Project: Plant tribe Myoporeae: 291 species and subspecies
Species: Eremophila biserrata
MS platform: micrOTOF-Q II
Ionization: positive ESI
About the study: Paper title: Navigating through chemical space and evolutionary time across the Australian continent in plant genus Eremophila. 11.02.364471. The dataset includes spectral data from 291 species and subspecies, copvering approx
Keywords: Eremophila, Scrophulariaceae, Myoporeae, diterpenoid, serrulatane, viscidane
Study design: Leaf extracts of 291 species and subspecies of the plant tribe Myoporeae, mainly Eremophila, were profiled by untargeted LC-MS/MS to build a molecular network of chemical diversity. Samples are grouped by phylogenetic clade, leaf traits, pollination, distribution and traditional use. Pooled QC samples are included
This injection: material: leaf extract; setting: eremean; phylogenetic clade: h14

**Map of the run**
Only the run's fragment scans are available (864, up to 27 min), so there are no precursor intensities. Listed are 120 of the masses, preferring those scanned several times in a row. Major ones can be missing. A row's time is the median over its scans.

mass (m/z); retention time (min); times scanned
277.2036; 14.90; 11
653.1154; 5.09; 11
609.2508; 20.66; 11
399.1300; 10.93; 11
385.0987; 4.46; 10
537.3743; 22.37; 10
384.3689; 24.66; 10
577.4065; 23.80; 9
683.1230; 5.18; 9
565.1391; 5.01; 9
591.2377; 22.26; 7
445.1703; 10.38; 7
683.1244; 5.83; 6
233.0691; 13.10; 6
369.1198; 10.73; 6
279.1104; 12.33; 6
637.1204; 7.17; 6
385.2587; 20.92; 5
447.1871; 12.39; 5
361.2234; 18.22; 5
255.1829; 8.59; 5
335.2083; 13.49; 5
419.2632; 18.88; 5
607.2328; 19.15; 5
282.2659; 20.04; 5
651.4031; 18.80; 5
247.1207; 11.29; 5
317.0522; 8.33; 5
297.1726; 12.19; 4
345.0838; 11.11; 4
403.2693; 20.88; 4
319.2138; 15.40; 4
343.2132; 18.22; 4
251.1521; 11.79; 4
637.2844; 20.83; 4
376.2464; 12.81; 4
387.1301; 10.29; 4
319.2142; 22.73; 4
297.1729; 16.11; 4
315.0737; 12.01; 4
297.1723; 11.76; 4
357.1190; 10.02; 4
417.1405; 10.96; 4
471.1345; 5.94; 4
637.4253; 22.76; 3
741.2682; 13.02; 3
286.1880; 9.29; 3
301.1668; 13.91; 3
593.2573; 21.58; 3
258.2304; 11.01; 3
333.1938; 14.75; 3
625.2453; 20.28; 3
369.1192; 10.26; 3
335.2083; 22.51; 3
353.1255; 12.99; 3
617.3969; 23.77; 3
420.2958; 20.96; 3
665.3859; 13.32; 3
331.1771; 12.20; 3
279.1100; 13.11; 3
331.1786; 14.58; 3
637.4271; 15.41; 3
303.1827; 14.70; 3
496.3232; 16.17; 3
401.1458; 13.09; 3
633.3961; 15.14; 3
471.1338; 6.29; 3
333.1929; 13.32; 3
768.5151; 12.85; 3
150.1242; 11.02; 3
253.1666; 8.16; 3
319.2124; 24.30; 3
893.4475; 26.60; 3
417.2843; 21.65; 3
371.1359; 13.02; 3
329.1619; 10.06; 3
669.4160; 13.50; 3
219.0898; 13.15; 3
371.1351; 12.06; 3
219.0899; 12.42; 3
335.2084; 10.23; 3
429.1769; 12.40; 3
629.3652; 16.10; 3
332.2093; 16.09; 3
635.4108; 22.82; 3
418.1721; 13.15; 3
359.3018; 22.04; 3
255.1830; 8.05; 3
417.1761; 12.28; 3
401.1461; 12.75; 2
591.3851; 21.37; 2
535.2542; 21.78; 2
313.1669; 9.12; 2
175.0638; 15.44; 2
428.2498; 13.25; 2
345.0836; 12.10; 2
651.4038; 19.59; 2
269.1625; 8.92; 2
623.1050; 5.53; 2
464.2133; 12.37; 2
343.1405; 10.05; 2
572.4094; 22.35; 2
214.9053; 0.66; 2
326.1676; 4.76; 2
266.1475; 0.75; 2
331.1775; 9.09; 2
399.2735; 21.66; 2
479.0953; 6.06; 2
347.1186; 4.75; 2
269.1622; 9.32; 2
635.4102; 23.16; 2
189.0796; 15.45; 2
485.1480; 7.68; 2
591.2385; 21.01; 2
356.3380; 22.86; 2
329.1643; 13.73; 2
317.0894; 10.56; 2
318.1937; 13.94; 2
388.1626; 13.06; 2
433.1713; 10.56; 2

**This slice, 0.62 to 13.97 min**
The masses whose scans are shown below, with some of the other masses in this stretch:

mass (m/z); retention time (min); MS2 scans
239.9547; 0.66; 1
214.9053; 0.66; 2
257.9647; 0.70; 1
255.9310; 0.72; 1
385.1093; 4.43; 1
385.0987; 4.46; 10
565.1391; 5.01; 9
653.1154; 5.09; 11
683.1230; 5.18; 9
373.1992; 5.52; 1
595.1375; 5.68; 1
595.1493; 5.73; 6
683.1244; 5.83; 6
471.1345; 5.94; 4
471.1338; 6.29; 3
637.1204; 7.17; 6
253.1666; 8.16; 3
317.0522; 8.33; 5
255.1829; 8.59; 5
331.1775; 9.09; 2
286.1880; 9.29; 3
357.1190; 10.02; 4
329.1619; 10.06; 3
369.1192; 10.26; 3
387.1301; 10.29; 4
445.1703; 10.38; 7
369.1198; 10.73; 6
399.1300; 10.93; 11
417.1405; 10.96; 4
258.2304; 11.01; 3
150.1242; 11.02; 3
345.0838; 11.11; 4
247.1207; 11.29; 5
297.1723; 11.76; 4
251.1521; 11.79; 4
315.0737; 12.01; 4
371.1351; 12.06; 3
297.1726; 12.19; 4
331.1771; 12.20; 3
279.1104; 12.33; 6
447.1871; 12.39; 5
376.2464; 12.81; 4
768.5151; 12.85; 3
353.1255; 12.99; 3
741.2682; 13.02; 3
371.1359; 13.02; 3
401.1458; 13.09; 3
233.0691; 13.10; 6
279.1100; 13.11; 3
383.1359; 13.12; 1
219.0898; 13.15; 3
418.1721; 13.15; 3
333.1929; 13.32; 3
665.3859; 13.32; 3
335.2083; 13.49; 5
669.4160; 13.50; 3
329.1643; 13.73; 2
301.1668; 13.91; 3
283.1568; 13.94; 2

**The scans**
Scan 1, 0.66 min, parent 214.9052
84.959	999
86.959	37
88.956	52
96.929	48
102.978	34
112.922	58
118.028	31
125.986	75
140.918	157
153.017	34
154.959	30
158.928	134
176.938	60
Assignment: Reads as inorganic or metal-containing ion. (p = 0.80)

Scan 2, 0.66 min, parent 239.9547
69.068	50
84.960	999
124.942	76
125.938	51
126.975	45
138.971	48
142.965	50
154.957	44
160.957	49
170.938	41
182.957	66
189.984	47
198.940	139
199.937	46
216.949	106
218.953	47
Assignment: Reads as inorganic or metal-containing ion. (p = 0.80)

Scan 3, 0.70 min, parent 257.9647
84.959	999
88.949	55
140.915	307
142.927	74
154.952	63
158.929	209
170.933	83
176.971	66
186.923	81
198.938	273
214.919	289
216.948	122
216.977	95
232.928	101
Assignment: Reads as inorganic or metal-containing ion. (p = 0.80)

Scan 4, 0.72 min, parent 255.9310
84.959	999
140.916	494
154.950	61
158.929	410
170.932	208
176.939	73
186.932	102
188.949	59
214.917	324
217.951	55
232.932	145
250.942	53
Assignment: Reads as inorganic or metal-containing ion. (p = 0.80)

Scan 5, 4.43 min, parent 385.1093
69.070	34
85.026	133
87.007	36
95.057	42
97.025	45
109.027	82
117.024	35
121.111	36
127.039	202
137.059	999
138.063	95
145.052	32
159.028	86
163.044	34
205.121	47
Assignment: Likely formula C17H20O10 ([M+H]+, ion C17H21O10+). (p = 0.74)

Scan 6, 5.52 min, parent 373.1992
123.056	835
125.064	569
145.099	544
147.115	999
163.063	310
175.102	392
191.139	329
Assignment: Tentatively the lipid FA 20:5;O3 (C20H30O5, [M+Na]+).

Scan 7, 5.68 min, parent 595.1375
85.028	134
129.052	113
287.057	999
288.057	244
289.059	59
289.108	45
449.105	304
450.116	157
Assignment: Likely formula C30H26O13 ([M+H]+, ion C30H27O13+). (p = 0.73). Likely class: Flavonoids.
Possible structures for C30H26O13 [M+H]+ (probability):
Tiliroside, O=C(C=Cc1ccc(O)cc1)OCC1OC(Oc2c(-c3ccc(O)cc3)oc3cc(O)cc(O)c3c2=O)C(O)C(O)C1O: 10%
buddlenoid A, O=C(C=Cc1ccc(O)cc1)OCC1OC(Oc2cc(O)c3c(=O)c(O)c(-c4ccc(O)cc4)oc3c2)C(O)C(O)C1O: 5%
O=C(C=Cc1ccc(O)cc1)OCC1OC(Oc2cc3c(O)cc(=O)cc-3oc2-c2ccc(O)c(O)c2)C(O)C(O)C1O: 4%
7-O-(4-Hydroxycinnamoyl) astragalin, O=C(C=Cc1ccc(O)cc1)Oc1cc(O)c2c(=O)c(OC3OC(CO)C(O)C(O)C3O)c(-c3ccc(O)cc3)oc2c1: 3%
not listed: 78%

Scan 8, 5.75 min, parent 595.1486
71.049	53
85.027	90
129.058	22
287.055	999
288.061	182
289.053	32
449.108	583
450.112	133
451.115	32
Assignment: Likely formula C30H26O13 ([M+H]+, ion C30H27O13+). (p = 0.73).
Possible structures for C30H26O13 [M+H]+ (probability):
Tiliroside, O=C(C=Cc1ccc(O)cc1)OCC1OC(Oc2c(-c3ccc(O)cc3)oc3cc(O)cc(O)c3c2=O)C(O)C(O)C1O: 10%
buddlenoid A, O=C(C=Cc1ccc(O)cc1)OCC1OC(Oc2cc(O)c3c(=O)c(O)c(-c4ccc(O)cc4)oc3c2)C(O)C(O)C1O: 5%
O=C(C=Cc1ccc(O)cc1)OCC1OC(Oc2cc3c(O)cc(=O)cc-3oc2-c2ccc(O)c(O)c2)C(O)C(O)C1O: 4%
7-O-(4-Hydroxycinnamoyl) astragalin, O=C(C=Cc1ccc(O)cc1)Oc1cc(O)c2c(=O)c(OC3OC(CO)C(O)C(O)C3O)c(-c3ccc(O)cc3)oc2c1: 3%
not listed: 78%

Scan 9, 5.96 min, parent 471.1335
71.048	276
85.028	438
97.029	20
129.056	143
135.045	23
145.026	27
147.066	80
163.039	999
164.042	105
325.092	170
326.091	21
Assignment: Reads as metal adduct ion. (p = 0.58)

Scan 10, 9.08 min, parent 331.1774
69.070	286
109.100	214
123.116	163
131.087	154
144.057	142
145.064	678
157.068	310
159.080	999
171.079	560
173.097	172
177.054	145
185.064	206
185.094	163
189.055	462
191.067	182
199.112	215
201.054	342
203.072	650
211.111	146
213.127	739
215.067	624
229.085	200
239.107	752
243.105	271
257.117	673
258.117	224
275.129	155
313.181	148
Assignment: Likely calcium adduct ion: CaC15H31O5+. (p = 0.57)

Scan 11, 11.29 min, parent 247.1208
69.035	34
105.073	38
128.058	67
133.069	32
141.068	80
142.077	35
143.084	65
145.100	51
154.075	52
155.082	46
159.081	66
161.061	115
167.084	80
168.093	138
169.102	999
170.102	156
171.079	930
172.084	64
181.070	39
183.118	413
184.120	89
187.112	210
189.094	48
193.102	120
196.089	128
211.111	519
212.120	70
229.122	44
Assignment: Likely calcium adduct ion: CaC10H23O4+. (p = 0.50)

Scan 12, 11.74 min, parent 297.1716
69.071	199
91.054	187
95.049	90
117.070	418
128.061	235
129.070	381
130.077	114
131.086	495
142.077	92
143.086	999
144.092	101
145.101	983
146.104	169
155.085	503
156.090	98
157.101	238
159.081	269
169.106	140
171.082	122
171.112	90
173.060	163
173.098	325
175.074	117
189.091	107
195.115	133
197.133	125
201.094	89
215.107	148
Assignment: Tentative composition C16H25O5+. (p = 0.63)

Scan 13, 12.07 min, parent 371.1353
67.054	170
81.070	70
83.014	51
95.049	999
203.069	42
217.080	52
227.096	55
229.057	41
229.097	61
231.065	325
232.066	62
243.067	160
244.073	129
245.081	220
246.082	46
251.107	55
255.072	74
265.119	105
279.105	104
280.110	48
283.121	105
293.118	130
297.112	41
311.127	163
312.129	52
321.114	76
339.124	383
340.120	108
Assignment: Tentative composition C18H19N4O5+. (p = 0.52)

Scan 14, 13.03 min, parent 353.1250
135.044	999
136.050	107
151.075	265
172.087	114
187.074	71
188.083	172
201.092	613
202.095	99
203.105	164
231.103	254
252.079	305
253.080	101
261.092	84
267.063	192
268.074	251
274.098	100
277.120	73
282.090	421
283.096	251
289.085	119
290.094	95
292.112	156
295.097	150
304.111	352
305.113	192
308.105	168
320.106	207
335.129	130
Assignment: Likely calcium adduct ion: CaC13H29O6S+. (p = 0.60)

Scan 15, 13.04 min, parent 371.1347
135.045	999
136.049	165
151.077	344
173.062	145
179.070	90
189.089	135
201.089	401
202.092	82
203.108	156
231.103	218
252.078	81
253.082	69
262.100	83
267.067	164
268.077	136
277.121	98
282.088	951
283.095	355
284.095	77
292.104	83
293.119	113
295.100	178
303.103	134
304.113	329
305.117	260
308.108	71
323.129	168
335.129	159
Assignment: Likely calcium adduct ion: CaC16H27O7+. (p = 0.53)

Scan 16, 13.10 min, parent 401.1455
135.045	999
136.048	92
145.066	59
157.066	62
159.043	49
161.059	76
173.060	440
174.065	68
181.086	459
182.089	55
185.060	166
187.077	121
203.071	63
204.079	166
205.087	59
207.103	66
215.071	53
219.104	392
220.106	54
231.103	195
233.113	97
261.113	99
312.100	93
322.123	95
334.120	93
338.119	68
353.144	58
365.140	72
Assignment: Likely calcium adduct ion: CaC17H29O8+. (p = 0.52)

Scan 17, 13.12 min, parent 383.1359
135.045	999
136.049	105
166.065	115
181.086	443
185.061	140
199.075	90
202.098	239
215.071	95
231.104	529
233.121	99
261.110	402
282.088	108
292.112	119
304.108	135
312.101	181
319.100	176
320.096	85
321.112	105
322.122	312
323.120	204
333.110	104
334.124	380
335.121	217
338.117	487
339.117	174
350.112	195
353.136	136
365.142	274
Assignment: Likely calcium adduct ion: CaC14H31O7S+. (p = 0.68)

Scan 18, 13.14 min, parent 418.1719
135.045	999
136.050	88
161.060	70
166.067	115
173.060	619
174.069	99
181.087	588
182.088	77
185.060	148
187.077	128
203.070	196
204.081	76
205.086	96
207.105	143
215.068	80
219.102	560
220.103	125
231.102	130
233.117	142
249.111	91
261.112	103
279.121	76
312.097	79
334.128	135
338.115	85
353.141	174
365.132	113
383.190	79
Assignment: Likely calcium adduct ion: CaC17H32NO8+. (p = 0.59)

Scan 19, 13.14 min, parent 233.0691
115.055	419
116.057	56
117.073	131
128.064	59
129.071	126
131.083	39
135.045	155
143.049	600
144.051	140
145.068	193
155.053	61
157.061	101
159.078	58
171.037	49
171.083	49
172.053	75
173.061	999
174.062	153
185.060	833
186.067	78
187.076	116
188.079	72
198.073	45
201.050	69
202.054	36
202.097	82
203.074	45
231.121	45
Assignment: Likely calcium adduct ion: CaC8H17O5+. (p = 0.51)

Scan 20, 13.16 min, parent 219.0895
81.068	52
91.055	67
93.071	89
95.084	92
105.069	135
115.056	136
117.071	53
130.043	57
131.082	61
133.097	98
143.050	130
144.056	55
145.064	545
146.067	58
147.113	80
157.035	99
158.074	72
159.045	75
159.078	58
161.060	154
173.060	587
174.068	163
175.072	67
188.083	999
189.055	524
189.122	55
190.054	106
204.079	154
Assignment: Likely calcium adduct ion: CaC6H17N3O3+. (p = 0.70)

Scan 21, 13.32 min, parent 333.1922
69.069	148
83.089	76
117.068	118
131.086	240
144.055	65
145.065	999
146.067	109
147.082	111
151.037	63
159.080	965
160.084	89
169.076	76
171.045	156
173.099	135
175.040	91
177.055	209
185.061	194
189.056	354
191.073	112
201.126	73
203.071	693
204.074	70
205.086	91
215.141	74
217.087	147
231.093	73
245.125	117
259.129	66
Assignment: Likely calcium adduct ion: CaC13H31N3O4+. (p = 0.66)

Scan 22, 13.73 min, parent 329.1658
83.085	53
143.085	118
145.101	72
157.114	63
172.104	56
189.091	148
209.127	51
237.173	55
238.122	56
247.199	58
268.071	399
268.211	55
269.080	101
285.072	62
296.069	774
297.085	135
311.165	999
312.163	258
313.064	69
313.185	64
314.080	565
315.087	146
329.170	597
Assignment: Reads as metal adduct ion. (p = 0.57)

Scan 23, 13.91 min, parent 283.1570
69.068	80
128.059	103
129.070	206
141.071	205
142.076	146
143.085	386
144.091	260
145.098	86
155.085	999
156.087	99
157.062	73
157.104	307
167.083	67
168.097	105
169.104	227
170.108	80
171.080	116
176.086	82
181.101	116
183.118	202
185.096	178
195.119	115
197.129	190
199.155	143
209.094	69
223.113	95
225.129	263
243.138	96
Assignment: Tentative composition C15H23O5+. (p = 0.60)

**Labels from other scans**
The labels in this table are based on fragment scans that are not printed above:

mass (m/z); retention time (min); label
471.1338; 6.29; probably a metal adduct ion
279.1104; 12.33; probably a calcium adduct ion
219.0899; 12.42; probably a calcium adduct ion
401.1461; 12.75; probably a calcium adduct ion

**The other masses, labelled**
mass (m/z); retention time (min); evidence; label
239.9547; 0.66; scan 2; probably an inorganic or metal-containing ion
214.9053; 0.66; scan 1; probably an inorganic or metal-containing ion
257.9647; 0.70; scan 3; probably an inorganic or metal-containing ion
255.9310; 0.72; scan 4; probably an inorganic or metal-containing ion
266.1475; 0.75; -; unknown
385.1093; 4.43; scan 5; probably C17H20O10 [M+H]+
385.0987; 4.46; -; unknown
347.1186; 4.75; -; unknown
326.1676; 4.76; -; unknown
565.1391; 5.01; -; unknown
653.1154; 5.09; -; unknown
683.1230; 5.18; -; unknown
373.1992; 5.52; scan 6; tentatively FA 20:5;O3, C20H30O5 [M+Na]+
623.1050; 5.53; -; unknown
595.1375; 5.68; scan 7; probably C30H26O13 [M+H]+
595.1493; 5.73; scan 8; probably C30H26O13 [M+H]+
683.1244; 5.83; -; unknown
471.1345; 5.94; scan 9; probably a metal adduct ion
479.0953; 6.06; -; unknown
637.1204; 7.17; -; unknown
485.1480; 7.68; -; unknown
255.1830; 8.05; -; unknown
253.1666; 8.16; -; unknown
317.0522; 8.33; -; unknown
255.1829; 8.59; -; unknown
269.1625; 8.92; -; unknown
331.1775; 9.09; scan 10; probably a calcium adduct ion
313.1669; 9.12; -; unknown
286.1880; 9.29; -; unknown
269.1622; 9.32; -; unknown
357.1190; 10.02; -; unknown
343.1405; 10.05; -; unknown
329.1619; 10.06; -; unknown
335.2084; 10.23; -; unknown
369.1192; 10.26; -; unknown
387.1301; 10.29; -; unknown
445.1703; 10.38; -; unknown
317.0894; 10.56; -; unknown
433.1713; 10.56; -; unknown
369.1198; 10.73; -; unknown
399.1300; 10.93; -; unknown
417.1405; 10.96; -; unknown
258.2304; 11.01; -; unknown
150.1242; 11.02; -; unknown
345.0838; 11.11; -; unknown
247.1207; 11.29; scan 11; probably a calcium adduct ion
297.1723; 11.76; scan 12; tentatively C16H25O5+
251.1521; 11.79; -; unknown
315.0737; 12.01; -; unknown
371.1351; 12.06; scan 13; tentatively C18H19N4O5+
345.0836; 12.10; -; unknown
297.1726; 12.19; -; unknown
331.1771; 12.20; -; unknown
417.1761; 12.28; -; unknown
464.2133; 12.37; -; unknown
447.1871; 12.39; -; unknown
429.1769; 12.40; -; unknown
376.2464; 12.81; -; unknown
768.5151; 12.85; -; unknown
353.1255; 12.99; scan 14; probably a calcium adduct ion
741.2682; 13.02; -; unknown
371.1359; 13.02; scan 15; probably a calcium adduct ion
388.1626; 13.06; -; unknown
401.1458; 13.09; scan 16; probably a calcium adduct ion
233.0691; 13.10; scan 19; probably a calcium adduct ion
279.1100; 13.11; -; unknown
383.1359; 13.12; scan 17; probably a calcium adduct ion
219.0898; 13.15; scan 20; probably a calcium adduct ion
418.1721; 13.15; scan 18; probably a calcium adduct ion
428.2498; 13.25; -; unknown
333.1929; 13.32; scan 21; probably a calcium adduct ion
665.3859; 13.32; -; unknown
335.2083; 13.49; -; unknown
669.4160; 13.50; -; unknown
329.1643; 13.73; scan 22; probably a metal adduct ion
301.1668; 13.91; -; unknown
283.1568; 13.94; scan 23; tentatively C15H23O5+
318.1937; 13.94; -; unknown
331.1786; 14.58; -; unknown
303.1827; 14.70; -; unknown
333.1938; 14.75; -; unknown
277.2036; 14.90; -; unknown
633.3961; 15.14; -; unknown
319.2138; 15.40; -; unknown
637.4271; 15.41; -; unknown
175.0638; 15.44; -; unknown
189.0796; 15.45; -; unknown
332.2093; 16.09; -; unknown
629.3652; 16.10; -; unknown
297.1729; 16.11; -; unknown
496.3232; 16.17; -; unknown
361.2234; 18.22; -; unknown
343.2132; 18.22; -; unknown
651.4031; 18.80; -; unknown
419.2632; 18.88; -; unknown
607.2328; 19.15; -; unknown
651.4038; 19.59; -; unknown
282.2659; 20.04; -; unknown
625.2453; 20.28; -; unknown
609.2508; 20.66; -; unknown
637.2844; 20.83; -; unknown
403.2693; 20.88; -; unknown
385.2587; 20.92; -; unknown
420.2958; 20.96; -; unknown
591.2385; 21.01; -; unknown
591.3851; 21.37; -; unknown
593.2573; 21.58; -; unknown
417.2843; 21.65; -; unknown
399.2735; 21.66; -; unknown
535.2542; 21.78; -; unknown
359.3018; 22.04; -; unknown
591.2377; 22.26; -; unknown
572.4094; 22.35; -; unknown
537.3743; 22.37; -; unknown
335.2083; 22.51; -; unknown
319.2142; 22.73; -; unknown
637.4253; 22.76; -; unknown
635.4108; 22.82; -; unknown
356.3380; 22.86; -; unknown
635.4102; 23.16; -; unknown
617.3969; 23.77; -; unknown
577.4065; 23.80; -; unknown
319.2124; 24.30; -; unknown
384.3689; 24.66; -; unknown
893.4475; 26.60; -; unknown